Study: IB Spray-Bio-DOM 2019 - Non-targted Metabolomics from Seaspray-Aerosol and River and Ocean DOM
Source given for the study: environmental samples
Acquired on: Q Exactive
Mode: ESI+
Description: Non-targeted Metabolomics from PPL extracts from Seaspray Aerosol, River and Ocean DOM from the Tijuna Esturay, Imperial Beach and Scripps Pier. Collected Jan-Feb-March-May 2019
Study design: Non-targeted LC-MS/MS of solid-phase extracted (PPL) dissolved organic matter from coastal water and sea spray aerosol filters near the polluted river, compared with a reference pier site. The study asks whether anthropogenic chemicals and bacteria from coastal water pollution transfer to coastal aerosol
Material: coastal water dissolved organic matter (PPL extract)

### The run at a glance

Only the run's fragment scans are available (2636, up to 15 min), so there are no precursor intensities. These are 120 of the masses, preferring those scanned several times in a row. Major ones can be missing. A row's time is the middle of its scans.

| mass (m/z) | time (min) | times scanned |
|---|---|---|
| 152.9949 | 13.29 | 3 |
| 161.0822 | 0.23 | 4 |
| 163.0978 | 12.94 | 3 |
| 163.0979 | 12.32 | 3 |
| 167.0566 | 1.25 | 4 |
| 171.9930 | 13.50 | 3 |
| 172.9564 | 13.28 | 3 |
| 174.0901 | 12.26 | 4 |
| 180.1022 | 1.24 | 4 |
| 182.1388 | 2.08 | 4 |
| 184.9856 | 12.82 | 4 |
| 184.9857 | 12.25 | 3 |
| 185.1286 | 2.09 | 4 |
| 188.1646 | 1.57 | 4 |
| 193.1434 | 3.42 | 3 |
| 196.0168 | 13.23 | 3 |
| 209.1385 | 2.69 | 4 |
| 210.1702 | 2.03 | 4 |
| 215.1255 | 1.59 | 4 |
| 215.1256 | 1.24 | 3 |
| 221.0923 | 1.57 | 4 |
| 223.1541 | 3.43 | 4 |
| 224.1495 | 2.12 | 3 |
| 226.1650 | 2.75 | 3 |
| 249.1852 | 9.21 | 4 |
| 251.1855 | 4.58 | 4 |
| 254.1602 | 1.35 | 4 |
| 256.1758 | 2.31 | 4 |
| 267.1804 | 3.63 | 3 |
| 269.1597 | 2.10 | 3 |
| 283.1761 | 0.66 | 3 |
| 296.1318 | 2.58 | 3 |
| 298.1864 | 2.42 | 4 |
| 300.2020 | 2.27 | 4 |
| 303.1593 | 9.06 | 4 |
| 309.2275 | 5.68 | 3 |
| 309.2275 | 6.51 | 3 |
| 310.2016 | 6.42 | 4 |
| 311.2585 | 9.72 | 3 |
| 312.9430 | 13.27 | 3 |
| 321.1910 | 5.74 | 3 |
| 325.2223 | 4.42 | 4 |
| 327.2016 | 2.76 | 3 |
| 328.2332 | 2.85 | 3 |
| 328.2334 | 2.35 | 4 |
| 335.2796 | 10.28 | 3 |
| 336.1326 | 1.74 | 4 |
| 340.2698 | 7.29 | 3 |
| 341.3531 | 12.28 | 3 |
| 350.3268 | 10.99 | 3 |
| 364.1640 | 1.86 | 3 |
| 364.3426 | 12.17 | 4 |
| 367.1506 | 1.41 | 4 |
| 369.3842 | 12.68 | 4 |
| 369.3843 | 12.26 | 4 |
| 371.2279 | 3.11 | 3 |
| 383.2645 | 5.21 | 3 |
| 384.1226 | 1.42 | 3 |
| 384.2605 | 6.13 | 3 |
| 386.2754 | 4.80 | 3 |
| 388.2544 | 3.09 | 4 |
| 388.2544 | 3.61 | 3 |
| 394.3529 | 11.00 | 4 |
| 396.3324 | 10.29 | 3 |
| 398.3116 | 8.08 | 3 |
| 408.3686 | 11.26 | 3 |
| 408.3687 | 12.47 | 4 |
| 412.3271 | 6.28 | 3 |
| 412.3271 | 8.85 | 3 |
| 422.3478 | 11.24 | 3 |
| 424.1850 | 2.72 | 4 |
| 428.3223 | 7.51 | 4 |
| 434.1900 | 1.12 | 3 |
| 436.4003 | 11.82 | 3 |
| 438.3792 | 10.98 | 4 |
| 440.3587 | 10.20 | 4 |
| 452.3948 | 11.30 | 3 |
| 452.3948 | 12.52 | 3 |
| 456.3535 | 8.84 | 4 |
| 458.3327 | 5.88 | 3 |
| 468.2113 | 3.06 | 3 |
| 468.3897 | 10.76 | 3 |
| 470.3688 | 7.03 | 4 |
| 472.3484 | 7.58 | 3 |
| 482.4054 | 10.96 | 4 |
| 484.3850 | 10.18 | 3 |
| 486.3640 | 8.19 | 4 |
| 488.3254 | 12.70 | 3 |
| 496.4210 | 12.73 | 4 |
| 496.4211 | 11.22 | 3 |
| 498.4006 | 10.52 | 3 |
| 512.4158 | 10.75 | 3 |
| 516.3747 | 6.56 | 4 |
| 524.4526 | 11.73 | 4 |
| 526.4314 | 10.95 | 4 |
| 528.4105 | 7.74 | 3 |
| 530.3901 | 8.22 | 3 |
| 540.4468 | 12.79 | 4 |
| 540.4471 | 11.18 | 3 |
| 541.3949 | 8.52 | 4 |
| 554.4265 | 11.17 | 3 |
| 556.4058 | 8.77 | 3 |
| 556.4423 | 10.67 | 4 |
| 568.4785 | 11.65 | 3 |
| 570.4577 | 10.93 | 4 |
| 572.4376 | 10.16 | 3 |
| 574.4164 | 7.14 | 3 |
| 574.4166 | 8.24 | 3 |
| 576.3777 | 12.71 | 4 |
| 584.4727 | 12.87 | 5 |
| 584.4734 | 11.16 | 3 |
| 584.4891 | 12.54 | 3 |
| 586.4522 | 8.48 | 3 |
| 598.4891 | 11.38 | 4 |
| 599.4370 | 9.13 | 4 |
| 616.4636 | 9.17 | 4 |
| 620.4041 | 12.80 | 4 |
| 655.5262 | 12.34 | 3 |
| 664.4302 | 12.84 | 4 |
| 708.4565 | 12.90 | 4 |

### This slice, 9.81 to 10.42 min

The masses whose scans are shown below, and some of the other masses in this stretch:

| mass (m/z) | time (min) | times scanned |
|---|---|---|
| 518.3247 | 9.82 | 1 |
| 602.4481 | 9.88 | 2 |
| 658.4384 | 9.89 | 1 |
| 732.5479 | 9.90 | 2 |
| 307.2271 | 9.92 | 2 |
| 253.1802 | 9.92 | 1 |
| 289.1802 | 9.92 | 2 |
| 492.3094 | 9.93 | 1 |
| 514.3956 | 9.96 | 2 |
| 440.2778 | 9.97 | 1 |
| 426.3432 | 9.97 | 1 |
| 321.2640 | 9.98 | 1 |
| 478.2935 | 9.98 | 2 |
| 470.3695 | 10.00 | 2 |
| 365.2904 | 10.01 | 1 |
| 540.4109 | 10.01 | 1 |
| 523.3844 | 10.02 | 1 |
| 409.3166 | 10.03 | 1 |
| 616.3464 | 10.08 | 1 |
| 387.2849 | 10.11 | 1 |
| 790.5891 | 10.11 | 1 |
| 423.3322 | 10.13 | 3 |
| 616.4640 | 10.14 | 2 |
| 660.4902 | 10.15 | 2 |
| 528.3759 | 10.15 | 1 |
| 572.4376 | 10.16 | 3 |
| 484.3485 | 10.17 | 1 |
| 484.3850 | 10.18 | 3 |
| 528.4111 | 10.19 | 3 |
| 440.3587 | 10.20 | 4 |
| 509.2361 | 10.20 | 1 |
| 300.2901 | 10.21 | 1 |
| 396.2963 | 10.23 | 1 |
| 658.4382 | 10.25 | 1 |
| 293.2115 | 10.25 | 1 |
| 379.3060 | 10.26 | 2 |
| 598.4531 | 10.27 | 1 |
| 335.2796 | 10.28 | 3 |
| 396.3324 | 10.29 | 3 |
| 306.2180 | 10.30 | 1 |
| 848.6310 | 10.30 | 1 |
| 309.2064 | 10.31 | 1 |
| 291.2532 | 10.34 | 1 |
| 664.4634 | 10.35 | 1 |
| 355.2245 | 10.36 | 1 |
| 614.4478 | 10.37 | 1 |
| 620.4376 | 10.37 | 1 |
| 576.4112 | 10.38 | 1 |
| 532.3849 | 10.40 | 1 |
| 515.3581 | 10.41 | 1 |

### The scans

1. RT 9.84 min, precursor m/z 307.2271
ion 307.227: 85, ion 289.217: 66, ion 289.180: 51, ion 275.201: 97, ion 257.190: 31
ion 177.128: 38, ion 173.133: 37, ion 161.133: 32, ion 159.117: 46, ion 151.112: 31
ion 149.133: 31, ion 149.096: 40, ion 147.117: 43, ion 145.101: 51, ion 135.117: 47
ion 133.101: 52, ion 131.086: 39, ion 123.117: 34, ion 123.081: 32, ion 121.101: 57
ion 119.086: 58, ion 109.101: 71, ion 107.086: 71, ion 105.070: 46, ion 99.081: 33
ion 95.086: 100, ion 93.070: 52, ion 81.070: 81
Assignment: The ion is C19H31O3+. (p = 1.00).
Annotated peaks:
307.227 = precursor
289.217 = C19H29O2+ (H2O lost)
275.201 = C18H27O2+ (CH4O lost)
257.190 = C18H25O+
177.128 = C12H17O+
173.133 = C13H17+
161.133 = C12H17+
159.117 = C12H15+
151.112 = C10H15O+
149.133 = C11H17+
149.096 = C10H13O+
147.117 = C11H15+
145.101 = C11H13+
135.117 = C10H15+
131.086 = C10H11+
123.117 = C9H15+
123.081 = C8H11O+
121.101 = C9H13+
119.086 = C9H11+
109.101 = C8H13+
107.086 = C8H11+
105.070 = C8H9+
99.081 = C6H11O+
95.086 = C7H11+
93.070 = C7H9+
81.070 = C6H9+

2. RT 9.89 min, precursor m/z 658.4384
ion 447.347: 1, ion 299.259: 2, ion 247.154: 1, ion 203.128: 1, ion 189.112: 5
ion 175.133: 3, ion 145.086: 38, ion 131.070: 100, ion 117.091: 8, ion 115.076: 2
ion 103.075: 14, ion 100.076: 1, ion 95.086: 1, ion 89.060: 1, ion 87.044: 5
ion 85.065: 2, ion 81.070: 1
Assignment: Likely formula C31H60O13 ([M+NH4]+, ion C31H64NO13+). (p = 0.86). Class: Carboxylic acids and derivatives.
Annotated peaks:
189.112 = C9H17O4+
145.086 = C7H13O3+
131.070 = C6H11O3+
117.091 = C6H13O2+
103.075 = C5H11O2+
87.044 = C4H7O2+

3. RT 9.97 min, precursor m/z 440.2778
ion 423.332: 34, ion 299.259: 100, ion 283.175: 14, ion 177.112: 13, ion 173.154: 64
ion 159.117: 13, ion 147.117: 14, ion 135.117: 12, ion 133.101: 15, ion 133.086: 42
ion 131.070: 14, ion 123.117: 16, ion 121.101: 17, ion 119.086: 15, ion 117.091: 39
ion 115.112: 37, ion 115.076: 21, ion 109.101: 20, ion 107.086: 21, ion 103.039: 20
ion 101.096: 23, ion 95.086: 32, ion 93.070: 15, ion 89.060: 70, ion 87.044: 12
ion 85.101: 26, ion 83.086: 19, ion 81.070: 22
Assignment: Lipid: LPE 15:0 (C20H42NO7P, [M+H]+).
Annotated peaks:
299.259 = C18H35O3+
177.112 = C8H17O4+
173.154 = C10H21O2+
159.117 = C12H15+
147.117 = C11H15+
135.117 = C10H15+
131.070 = C6H11O3+
123.117 = C9H15+
121.101 = C9H13+
119.086 = C9H11+
117.091 = C6H13O2+
115.112 = C7H15O+
115.076 = C6H11O2+
109.101 = C8H13+
107.086 = C8H11+
103.039 = C4H7O3+
101.096 = C6H13O+
95.086 = C7H11+
93.070 = C7H9+
89.060 = C4H9O2+
87.044 = C4H7O2+
85.101 = C6H13+
83.086 = C6H11+
81.070 = C6H9+

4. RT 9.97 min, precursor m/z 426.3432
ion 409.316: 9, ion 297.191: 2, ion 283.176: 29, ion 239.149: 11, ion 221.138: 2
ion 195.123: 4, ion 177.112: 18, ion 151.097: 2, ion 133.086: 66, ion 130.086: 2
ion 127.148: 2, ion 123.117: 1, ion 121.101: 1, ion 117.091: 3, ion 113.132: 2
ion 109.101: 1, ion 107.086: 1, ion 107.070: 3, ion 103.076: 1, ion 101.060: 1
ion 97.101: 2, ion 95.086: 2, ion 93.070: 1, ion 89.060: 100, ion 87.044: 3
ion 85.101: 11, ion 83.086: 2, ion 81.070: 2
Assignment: Tentatively CCCCCCCCCOCCOCCOCCOCCOCCOCCO (C21H44O7, [M+NH4]+). (p = 0.64). Class: Organooxygen compounds.
Annotated peaks:
409.316 = C21H45O7+ (NH3 lost)
283.176 = C12H27O7+
239.149 = C10H23O6+
177.112 = C8H17O4+
89.060 = C4H9O2+
85.101 = C6H13+
Ranked candidates for C21H44O7 [M+NH4]+:
64% CCCCCCCCCOCCOCCOCCOCCOCCOCCO
36% other

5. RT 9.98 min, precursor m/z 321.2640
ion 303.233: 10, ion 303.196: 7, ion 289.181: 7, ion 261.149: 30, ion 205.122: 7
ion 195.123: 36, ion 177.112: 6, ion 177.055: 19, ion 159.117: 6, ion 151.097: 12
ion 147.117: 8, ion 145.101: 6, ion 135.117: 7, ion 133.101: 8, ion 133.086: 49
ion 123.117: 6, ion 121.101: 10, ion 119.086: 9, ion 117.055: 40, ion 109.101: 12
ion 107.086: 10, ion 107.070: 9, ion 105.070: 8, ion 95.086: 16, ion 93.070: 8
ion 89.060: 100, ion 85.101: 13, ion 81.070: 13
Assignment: Likely formula C17H36O5 ([M+H]+, ion C17H37O5+). (p = 0.94). Class: Organooxygen compounds.
Annotated peaks:
195.123 = C8H19O5+
159.117 = C12H15+
151.097 = C6H15O4+
147.117 = C11H15+
145.101 = C11H13+
135.117 = C10H15+
123.117 = C9H15+
121.101 = C9H13+
119.086 = C9H11+
117.055 = C5H9O3+
109.101 = C8H13+
107.086 = C8H11+
107.070 = C4H11O3+
105.070 = C8H9+
95.086 = C7H11+
93.070 = C7H9+
85.101 = C6H13+
81.070 = C6H9+
Ranked candidates for C17H36O5 [M+H]+:
19% 2-[2-[2-(2-nonoxyethoxy)ethoxy]ethoxy]ethanol, CCCCCCCCCOCCOCCOCCOCCO
81% other

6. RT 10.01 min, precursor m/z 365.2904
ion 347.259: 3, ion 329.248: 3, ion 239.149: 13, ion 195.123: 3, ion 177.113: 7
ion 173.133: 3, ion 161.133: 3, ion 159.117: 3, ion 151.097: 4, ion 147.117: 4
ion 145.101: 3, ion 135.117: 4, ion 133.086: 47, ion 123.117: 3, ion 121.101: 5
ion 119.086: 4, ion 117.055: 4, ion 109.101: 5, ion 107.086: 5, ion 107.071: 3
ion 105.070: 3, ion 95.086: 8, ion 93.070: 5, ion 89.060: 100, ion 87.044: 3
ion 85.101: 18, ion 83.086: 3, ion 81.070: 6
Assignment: Likely formula C19H40O6 ([M+H]+, ion C19H41O6+). (p = 0.97). Class: Organooxygen compounds.
Annotated peaks:
239.149 = C10H23O6+
177.113 = C8H17O4+
121.101 = C9H13+
119.086 = C9H11+
109.101 = C8H13+
107.086 = C8H11+
95.086 = C7H11+
93.070 = C7H9+
89.060 = C4H9O2+
85.101 = C6H13+
81.070 = C6H9+
Ranked candidates for C19H40O6 [M+H]+:
44% 3,6,9,12,15-Pentaoxatetracosan-1-ol, CCCCCCCCCOCCOCCOCCOCCOCCO
6% CCCCCC(C)CCOCCOCCOCCOCCOCCO
4% CCCCCCC(C)COCCOCCOCCOCCOCCO
4% CC(C)CCCCCCOCCOCCOCCOCCOCCO
3% CCC(C)CCCCCOCCOCCOCCOCCOCCO
39% other

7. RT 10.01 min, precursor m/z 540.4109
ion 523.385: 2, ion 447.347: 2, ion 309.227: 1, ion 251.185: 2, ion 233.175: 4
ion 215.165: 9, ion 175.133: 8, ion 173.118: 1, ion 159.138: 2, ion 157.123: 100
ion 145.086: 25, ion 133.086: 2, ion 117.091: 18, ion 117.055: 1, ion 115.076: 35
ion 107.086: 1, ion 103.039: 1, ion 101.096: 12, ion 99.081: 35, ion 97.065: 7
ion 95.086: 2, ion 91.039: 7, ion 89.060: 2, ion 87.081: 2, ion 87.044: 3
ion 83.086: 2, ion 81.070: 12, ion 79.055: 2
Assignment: Likely formula C27H54O9 ([M+NH4]+, ion C27H58NO9+). (p = 0.96). Class: Organooxygen compounds.
Annotated peaks:
233.175 = C12H25O4+
215.165 = C12H23O3+
175.133 = C9H19O3+
157.123 = C9H17O2+
145.086 = C7H13O3+
117.091 = C6H13O2+
115.076 = C6H11O2+
101.096 = C6H13O+
99.081 = C6H11O+
97.065 = C6H9O+
91.039 = C3H7O3+
81.070 = C6H9+
Ranked candidates for C27H54O9 [M+NH4]+:
20% C=CCOCC(C)OCC(C)OCC(C)OCC(C)OCC(C)OCC(C)OCC(C)OCC(C)O (in silico)
80% other

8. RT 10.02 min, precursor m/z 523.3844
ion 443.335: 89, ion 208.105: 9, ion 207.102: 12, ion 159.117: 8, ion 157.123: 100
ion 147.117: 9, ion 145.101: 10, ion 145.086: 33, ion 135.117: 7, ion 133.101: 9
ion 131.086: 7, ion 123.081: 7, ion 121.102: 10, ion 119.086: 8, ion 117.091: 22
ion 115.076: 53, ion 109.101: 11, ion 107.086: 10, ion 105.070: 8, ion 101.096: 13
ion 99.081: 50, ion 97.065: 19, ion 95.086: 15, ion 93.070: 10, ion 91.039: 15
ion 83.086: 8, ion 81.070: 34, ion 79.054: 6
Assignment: Comes out with scan 7, and the two masses fit one molecule, C27H54O9, as [M+NH4]+ there and [M+H]+ here. The ion is then C27H55O9+.
Annotated peaks:
207.102 = C12H15O3+
159.117 = C12H15+
157.123 = C9H17O2+
147.117 = C11H15+
145.101 = C11H13+
145.086 = C7H13O3+
135.117 = C10H15+
131.086 = C10H11+
123.081 = C8H11O+
121.102 = C9H13+
119.086 = C9H11+
117.091 = C6H13O2+
115.076 = C6H11O2+
109.101 = C8H13+
107.086 = C8H11+
105.070 = C8H9+
101.096 = C6H13O+
99.081 = C6H11O+
97.065 = C6H9O+
95.086 = C7H11+
93.070 = C7H9+
91.039 = C3H7O3+
83.086 = C6H11+
81.070 = C6H9+
79.054 = C6H7+

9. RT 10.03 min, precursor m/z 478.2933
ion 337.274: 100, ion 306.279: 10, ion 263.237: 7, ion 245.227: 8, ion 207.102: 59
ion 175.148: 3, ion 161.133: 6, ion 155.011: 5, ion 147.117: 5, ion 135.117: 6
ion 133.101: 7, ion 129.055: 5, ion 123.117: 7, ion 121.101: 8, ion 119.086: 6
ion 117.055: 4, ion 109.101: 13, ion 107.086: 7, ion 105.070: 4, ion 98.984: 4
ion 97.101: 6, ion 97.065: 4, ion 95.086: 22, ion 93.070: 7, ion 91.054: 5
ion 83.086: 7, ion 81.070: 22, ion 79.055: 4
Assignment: LPE 18:2, C23H44NO7P, [M+H]+; lysophosphatidylethanolamine by its class-specific fragments.
Annotated peaks:
337.274 = C21H37O3+
306.279 = C20H36NO+
263.237 = C18H31O+
245.227 = C18H29+
207.102 = C12H15O3+
161.133 = C12H17+
155.011 = C3H8O5P+
147.117 = C11H15+
135.117 = C10H15+
129.055 = C6H9O3+
123.117 = C9H15+
121.101 = C9H13+
119.086 = C9H11+
117.055 = C5H9O3+
109.101 = C8H13+
107.086 = C8H11+
98.984 = H4O4P+
97.101 = C7H13+
97.065 = C6H9O+
95.086 = C7H11+
93.070 = C7H9+
91.054 = C7H7+
83.086 = C6H11+
81.070 = C6H9+
79.055 = C6H7+

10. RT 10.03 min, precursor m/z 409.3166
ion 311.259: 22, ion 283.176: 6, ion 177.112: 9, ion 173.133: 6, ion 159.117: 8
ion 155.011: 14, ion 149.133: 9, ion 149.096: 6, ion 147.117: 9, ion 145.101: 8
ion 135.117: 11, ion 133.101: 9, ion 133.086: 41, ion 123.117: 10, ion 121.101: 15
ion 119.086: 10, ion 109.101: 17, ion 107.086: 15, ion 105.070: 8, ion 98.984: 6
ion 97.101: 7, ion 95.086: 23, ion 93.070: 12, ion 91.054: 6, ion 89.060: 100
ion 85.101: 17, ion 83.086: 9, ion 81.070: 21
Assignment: Elutes with scan 4, and together they fit one molecule, C21H44O7, as [M+NH4]+ there and [M+H]+ here. The ion is then C21H45O7+.
Annotated peaks:
311.259 = C19H35O3+
283.176 = C12H27O7+
177.112 = C8H17O4+
173.133 = C13H17+
159.117 = C12H15+
149.133 = C11H17+
149.096 = C10H13O+
147.117 = C11H15+
145.101 = C11H13+
135.117 = C10H15+
123.117 = C9H15+
121.101 = C9H13+
119.086 = C9H11+
109.101 = C8H13+
107.086 = C8H11+
105.070 = C8H9+
97.101 = C7H13+
95.086 = C7H11+
93.070 = C7H9+
91.054 = C7H7+
89.060 = C4H9O2+
85.101 = C6H13+
83.086 = C6H11+
81.070 = C6H9+
Ranked candidates for C21H44O7 [M+H]+:
37% CCCCCCCCCOCCOCCOCCOCCOCCOCCO
63% other

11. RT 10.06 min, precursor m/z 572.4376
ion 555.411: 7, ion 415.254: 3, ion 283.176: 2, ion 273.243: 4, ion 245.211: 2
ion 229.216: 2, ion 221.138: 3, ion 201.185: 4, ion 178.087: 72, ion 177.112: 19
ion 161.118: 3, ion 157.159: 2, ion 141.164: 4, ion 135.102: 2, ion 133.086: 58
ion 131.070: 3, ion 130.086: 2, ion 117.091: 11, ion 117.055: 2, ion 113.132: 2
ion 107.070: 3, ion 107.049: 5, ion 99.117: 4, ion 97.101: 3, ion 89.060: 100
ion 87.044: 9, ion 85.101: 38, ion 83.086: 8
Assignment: The ion is C28H62NO10+. (p = 1.00).
Annotated peaks:
555.411 = C28H59O10+ (NH3 lost)
178.087 = C10H12NO2+
177.112 = C8H17O4+
117.091 = C6H13O2+
107.049 = C7H7O+
89.060 = C4H9O2+
87.044 = C4H7O2+
85.101 = C6H13+
83.086 = C6H11+

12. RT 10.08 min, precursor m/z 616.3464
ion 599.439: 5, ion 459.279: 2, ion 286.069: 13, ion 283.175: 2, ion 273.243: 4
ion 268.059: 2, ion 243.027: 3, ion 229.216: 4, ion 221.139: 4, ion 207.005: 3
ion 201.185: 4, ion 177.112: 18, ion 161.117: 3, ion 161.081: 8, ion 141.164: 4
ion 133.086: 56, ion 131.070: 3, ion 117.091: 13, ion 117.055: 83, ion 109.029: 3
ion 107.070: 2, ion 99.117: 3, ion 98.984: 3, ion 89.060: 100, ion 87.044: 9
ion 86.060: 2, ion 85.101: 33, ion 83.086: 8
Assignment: Tentative formulas, best first: C27H55NO12P+, score 0.73; C32H51NNaO9+, score 0.22. Under C27H55NO12P+: assigned ions: 286.069 C8H17NO8P+, 273.243 C16H33O3+, 177.112 C8H17O4+, 161.081 C7H13O4+, 117.091 C6H13O2+, 117.055 C5H9O3+, 89.060 C4H9O2+, 87.044 C4H7O2+, 85.101 C6H13+, 83.086 C6H11+.

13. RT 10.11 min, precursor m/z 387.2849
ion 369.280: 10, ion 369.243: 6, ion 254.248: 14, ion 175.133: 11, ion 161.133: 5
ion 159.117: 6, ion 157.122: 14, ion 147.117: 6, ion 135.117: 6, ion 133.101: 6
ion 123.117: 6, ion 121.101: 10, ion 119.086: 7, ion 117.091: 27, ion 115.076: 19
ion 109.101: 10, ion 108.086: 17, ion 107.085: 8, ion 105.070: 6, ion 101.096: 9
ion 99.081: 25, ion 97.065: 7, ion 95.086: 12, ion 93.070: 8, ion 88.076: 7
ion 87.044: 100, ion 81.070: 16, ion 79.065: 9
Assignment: Small ions: 161.133 C12H17+, 159.117 C12H15+, 157.122 C9H17O2+, 147.117 C11H15+, 135.117 C10H15+, 123.117 C9H15+, 121.101 C9H13+, 119.086 C9H11+, 117.091 C6H13O2+, 115.076 C6H11O2+, 109.101 C8H13+, 107.085 C8H11+, 105.070 C8H9+, 101.096 C6H13O+, 99.081 C6H11O+, 97.065 C6H9O+, 95.086 C7H11+, 93.070 C7H9+, 88.076 C4H10NO+, 87.044 C4H7O2+, 81.070 C6H9+. Tentative formulas, best first: C20H39N2O5+, score 0.24.

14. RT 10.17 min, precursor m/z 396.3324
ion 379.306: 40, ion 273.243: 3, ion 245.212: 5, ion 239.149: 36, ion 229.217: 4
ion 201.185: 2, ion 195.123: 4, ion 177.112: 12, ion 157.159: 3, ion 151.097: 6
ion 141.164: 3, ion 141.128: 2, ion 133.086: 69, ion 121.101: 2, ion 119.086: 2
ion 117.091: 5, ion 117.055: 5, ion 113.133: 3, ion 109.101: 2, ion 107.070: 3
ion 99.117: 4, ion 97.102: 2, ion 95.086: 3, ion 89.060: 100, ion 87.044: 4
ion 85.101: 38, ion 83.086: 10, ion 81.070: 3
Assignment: Likely formula C20H42O6 ([M+NH4]+, ion C20H46NO6+). (p = 0.95).
Annotated peaks:
379.306 = C20H43O6+ (NH3 lost)
239.149 = C10H23O6+
195.123 = C8H19O5+
177.112 = C8H17O4+
151.097 = C6H15O4+
117.091 = C6H13O2+
117.055 = C5H9O3+
99.117 = C7H15+
89.060 = C4H9O2+
85.101 = C6H13+
83.086 = C6H11+
Ranked candidates for C20H42O6 [M+NH4]+:
52% 2-[2-[2-[2-(2-decoxyethoxy)ethoxy]ethoxy]ethoxy]ethanol, CCCCCCCCCCOCCOCCOCCOCCOCCO
6% CCCCC(C)CCCCOCCOCCOCCOCCOCCO
5% CCCCCCC(C)CCOCCOCCOCCOCCOCCO
4% CC(C)CCCCCCCOCCOCCOCCOCCOCCO
4% CCCCCC(C)CCCOCCOCCOCCOCCOCCO
29% other

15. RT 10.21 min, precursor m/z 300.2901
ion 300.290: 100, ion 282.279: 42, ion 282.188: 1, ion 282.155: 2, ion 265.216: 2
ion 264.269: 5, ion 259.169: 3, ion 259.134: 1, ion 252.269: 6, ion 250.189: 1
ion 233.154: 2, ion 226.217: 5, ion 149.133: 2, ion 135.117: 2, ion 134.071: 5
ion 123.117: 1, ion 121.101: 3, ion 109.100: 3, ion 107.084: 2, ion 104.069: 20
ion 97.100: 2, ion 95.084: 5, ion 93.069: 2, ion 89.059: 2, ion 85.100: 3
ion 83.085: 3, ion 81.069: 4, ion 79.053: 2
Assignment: The ion is C18H38NO2+. (p = 1.00).
Annotated peaks:
300.290 = precursor
282.279 = C18H36NO+ (H2O lost)
264.269 = C18H34N+ (2 H2O lost)
252.269 = C17H34N+ (CH4O2 lost)
226.217 = C14H28NO+ (C4H10O lost)
121.101 = C9H13+

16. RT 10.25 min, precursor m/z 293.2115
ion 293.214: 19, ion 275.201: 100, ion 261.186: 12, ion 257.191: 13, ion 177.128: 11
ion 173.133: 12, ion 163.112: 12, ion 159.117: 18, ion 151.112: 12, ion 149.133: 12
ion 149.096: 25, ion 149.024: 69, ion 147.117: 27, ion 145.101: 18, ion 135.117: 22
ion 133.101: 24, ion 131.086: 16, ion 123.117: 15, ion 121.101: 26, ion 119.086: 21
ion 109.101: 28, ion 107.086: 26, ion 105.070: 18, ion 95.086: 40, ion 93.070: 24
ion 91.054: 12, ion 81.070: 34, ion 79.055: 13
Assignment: The ion is C18H29O3+. (p = 1.00).
Annotated peaks:
293.214 = precursor
275.201 = C18H27O2+ (H2O lost)
261.186 = C17H25O2+ (CH4O lost)
257.191 = C18H25O+ (2 H2O lost)
177.128 = C12H17O+
173.133 = C13H17+
163.112 = C11H15O+
159.117 = C12H15+
151.112 = C10H15O+
149.133 = C11H17+
149.096 = C10H13O+
147.117 = C11H15+
145.101 = C11H13+
135.117 = C10H15+
131.086 = C10H11+
123.117 = C9H15+
121.101 = C9H13+
119.086 = C9H11+
109.101 = C8H13+
107.086 = C8H11+
105.070 = C8H9+
95.086 = C7H11+
93.070 = C7H9+
91.054 = C7H7+
81.070 = C6H9+
79.055 = C6H7+

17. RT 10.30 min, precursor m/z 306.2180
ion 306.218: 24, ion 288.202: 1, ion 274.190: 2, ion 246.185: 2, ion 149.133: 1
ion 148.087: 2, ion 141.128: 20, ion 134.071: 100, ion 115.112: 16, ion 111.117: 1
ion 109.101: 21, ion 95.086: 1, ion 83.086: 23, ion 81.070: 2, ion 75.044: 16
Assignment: Likely formula C17H27N3O2 ([M+H]+, ion C17H28N3O2+). (p = 0.87).
Annotated peaks:
306.218 = precursor
141.128 = C9H17O+
134.071 = C7H8N3+
115.112 = C7H15O+
109.101 = C8H13+
83.086 = C6H11+
75.044 = C3H7O2+

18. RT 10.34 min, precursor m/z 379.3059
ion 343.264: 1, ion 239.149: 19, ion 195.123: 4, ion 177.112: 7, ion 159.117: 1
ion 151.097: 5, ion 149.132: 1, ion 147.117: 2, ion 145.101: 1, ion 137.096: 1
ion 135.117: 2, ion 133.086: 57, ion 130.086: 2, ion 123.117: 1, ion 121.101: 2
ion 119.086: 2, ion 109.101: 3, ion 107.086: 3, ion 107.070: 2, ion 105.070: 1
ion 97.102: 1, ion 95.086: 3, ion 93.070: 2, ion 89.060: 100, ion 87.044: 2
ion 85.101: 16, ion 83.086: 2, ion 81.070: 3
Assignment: Appears at about the same time as scan 14, and the two masses fit one molecule, C20H42O6, as [M+NH4]+ there and [M+H]+ here. [M+H]+ of C20H42O6; a weak lead is 2-[2-[2-[2-(2-decoxyethoxy)ethoxy]ethoxy]ethoxy]ethanol, CCCCCCCCCCOCCOCCOCCOCCOCCO or something close to it. (p = 0.64). Class: Organooxygen compounds.
Annotated peaks:
239.149 = C10H23O6+
177.112 = C8H17O4+
151.097 = C6H15O4+
89.060 = C4H9O2+
85.101 = C6H13+

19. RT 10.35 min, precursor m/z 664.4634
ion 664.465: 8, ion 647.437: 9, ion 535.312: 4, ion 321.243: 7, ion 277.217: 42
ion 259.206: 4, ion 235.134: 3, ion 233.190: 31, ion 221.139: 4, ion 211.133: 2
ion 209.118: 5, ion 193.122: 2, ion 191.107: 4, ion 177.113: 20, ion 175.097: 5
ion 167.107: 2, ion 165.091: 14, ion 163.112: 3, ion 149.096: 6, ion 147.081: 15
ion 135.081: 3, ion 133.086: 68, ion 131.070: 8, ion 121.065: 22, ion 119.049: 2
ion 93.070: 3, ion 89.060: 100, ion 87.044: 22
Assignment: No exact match. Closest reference: Nonoxynol-9, CCCCCCCCCc1ccc(OCCOCCOCCOCCOCCOCCOCCOCCOCCO)cc1 ([M+NH4]+ 634.4525), shifted by +30.0106 (+CH2O). Ion C34H66NO11+, neutral C34H62O11. The formula is firmer than the structure.
Annotated peaks:
664.465 = precursor
647.437 = C34H63O11+ (NH3 lost)
321.243 = C20H33O3+
277.217 = C18H29O2+
221.139 = C10H21O5+
211.133 = C12H19O3+
209.118 = C12H17O3+
193.122 = C12H17O2+
191.107 = C12H15O2+
177.113 = C8H17O4+
175.097 = C8H15O4+
165.091 = C10H13O2+
163.112 = C11H15O+
149.096 = C10H13O+
147.081 = C10H11O+
135.081 = C9H11O+
131.070 = C6H11O3+
121.065 = C8H9O+
119.049 = C8H7O+
93.070 = C7H9+
89.060 = C4H9O2+
87.044 = C4H7O2+

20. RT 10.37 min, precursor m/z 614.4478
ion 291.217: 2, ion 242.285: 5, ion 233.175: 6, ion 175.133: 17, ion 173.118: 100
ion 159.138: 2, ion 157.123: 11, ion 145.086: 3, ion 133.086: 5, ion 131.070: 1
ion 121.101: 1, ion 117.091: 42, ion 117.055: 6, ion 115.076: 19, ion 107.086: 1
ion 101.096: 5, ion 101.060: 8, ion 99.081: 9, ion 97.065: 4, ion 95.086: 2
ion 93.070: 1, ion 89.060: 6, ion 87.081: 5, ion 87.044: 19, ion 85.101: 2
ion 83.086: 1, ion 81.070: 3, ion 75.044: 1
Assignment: Likely formula C30H60O11 ([M+NH4]+, ion C30H64NO11+). (p = 0.99).
Annotated peaks:
242.285 = C16H36N+
233.175 = C12H25O4+
175.133 = C9H19O3+
173.118 = C9H17O3+
157.123 = C9H17O2+
117.091 = C6H13O2+
117.055 = C5H9O3+
115.076 = C6H11O2+
101.096 = C6H13O+
101.060 = C5H9O2+
99.081 = C6H11O+
97.065 = C6H9O+
89.060 = C4H9O2+
87.081 = C5H11O+
87.044 = C4H7O2+

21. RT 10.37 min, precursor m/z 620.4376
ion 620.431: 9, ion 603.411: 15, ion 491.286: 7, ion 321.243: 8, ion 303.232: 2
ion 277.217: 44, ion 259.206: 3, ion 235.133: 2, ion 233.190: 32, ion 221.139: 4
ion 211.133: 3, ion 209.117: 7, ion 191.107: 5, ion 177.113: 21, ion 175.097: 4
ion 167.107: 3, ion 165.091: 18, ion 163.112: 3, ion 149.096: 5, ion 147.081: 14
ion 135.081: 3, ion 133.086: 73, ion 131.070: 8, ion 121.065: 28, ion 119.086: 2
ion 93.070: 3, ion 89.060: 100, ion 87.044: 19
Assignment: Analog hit: Nonoxynol-9 | CCCCCCCCCc1ccc(OCCOCCOCCOCCOCCOCCOCCOCCOCCO)cc1 | [M+NH4]+ | delta -14.0157 | -CH2. That gives C32H58O10 ([M+NH4]+). Likely change: one CH2 fewer (demethylated form or lower homolog). The formula is firmer than the structure.
Annotated peaks:
620.431 = precursor
603.411 = C32H59O10+ (NH3 lost)
491.286 = C24H43O10+
321.243 = C20H33O3+
277.217 = C18H29O2+
259.206 = C18H27O+
233.190 = C16H25O+
221.139 = C10H21O5+
211.133 = C12H19O3+
209.117 = C12H17O3+
191.107 = C12H15O2+
177.113 = C8H17O4+
175.097 = C8H15O4+
165.091 = C10H13O2+
163.112 = C11H15O+
149.096 = C10H13O+
147.081 = C10H11O+
135.081 = C9H11O+
131.070 = C6H11O3+
121.065 = C8H9O+
119.086 = C9H11+
93.070 = C7H9+
89.060 = C4H9O2+
87.044 = C4H7O2+

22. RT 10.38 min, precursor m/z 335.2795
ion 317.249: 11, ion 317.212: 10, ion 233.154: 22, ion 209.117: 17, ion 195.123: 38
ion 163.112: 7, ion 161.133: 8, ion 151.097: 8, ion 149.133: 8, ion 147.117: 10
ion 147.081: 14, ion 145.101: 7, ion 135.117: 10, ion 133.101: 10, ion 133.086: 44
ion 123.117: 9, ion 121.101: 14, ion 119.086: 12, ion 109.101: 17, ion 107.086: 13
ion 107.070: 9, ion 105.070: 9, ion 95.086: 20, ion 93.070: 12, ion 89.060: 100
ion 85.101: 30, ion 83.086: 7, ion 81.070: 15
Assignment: Likely formula C18H38O5 ([M+H]+, ion C18H39O5+). (p = 0.96). Class: Organooxygen compounds.
Annotated peaks:
195.123 = C8H19O5+
163.112 = C11H15O+
161.133 = C12H17+
151.097 = C6H15O4+
149.133 = C11H17+
147.117 = C11H15+
145.101 = C11H13+
135.117 = C10H15+
123.117 = C9H15+
121.101 = C9H13+
119.086 = C9H11+
109.101 = C8H13+
107.086 = C8H11+
107.070 = C4H11O3+
105.070 = C8H9+
95.086 = C7H11+
93.070 = C7H9+
85.101 = C6H13+
83.086 = C6H11+
81.070 = C6H9+
Ranked candidates for C18H38O5 [M+H]+:
18% 2-[2-[2-(2-decoxyethoxy)ethoxy]ethoxy]ethanol, CCCCCCCCCCOCCOCCOCCOCCO
82% other

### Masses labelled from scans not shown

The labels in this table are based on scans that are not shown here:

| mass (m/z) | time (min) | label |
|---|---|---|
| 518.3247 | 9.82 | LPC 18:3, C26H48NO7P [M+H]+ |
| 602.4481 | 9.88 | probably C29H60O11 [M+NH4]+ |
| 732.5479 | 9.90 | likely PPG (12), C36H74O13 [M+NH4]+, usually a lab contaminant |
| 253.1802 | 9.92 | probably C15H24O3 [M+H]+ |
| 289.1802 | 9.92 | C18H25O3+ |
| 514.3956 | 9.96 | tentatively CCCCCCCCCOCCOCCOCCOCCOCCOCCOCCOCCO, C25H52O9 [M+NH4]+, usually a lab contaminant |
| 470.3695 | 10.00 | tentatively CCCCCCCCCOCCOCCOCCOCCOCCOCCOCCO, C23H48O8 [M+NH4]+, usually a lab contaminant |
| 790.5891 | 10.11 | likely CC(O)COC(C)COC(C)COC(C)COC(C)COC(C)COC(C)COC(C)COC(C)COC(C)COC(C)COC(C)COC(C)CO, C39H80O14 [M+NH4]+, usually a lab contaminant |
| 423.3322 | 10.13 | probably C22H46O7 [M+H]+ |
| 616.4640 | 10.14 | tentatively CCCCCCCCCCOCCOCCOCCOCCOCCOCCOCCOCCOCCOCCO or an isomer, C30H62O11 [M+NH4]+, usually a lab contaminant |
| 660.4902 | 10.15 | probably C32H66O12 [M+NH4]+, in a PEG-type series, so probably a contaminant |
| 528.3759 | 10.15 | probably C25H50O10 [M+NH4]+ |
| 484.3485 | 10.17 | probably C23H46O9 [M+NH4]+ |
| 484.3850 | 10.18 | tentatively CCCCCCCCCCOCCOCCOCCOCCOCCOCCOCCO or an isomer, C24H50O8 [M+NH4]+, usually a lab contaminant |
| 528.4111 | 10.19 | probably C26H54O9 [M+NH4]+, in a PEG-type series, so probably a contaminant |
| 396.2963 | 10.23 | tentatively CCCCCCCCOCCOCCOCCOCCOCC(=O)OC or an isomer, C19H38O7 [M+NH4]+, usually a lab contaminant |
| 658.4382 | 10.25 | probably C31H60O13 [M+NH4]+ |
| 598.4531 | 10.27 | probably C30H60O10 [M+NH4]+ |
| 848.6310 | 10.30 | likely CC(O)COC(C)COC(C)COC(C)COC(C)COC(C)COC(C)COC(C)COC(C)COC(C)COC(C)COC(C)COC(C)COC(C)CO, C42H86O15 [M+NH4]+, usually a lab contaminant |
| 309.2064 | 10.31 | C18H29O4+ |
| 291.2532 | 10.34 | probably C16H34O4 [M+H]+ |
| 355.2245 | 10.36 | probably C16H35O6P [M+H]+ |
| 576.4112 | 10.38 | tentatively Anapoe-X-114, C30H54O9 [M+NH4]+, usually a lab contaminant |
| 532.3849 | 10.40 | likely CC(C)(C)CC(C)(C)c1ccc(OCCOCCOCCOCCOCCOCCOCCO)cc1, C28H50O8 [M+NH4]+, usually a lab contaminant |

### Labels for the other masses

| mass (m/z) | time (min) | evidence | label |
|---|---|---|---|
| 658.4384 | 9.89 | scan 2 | probably C31H60O13 [M+NH4]+ |
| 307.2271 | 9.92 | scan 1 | C19H31O3+ |
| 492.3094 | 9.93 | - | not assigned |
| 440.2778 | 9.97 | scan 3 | LPE 15:0, C20H42NO7P [M+H]+ |
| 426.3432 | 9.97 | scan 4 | tentatively CCCCCCCCCOCCOCCOCCOCCOCCOCCO, C21H44O7 [M+NH4]+, usually a lab contaminant |
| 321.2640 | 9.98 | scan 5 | probably C17H36O5 [M+H]+ |
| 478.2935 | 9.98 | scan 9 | LPE 18:2, C23H44NO7P [M+H]+ |
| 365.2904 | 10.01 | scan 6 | probably C19H40O6 [M+H]+ |
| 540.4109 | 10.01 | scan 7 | probably C27H54O9 [M+NH4]+ |
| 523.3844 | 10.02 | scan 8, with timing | probably [M+H]+ of the molecule that gives 540.4109 (C27H54O9) |
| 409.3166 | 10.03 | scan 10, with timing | probably [M+H]+ of the molecule that gives 426.3432 (tentatively CCCCCCCCCOCCOCCOCCOCCOCCOCCO), usually a lab contaminant |
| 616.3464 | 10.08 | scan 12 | not assigned |
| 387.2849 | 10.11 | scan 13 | not assigned |
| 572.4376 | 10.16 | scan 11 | C28H62NO10+, in a PEG-type series, so probably a contaminant |
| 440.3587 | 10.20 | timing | probably [M+NH4]+ of the molecule that gives 423.3322 (C22H46O7) |
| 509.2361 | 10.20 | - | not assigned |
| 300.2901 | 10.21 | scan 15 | C18H38NO2+ |
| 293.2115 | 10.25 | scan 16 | C18H29O3+ |
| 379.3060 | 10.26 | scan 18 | tentatively 2-[2-[2-[2-(2-decoxyethoxy)ethoxy]ethoxy]ethoxy]ethanol or an isomer, C20H42O6 [M+H]+, usually a lab contaminant |
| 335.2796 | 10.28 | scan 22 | probably C18H38O5 [M+H]+ |
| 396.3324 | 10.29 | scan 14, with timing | probably [M+NH4]+ of the molecule that gives 379.3060 (C20H42O6), usually a lab contaminant |
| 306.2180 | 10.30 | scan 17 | probably C17H27N3O2 [M+H]+ |
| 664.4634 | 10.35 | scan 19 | probably C34H62O11 [M+NH4]+, in a PEG-type series, so probably a contaminant |
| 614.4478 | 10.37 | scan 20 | probably C30H60O11 [M+NH4]+ |
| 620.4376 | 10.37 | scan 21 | probably C32H58O10 [M+NH4]+, in a PEG-type series, so probably a contaminant |
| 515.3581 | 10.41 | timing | probably [M+H]+ of the molecule that gives 532.3849 (C28H50O8), usually a lab contaminant |

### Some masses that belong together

- At 9.97 min, 2 masses probably come from one molecule, tentatively CCCCCCCCCOCCOCCOCCOCCOCCOCCO (C21H44O7), usually a lab contaminant: 426.3432 [M+NH4]+ and 409.3166 [M+H]+.
- At 10.01 min, 2 masses probably come from one molecule, C27H54O9: 540.4109 [M+NH4]+ and 523.3844 [M+H]+.
- At 10.13 min, 2 masses probably come from one molecule, C22H46O7: 423.3322 [M+H]+ and 440.3587 [M+NH4]+.
- At 10.26 min, 2 masses probably come from one molecule, tentatively 2-[2-[2-[2-(2-decoxyethoxy)ethoxy]ethoxy]ethoxy]ethanol or an isomer (C20H42O6), usually a lab contaminant: 379.3060 [M+H]+ and 396.3324 [M+NH4]+.
- At 10.40 min, 2 masses probably come from one molecule, likely CC(C)(C)CC(C)(C)c1ccc(OCCOCCOCCOCCOCCOCCOCCO)cc1 (C28H50O8), usually a lab contaminant: 532.3849 [M+NH4]+ and 515.3581 [M+H]+.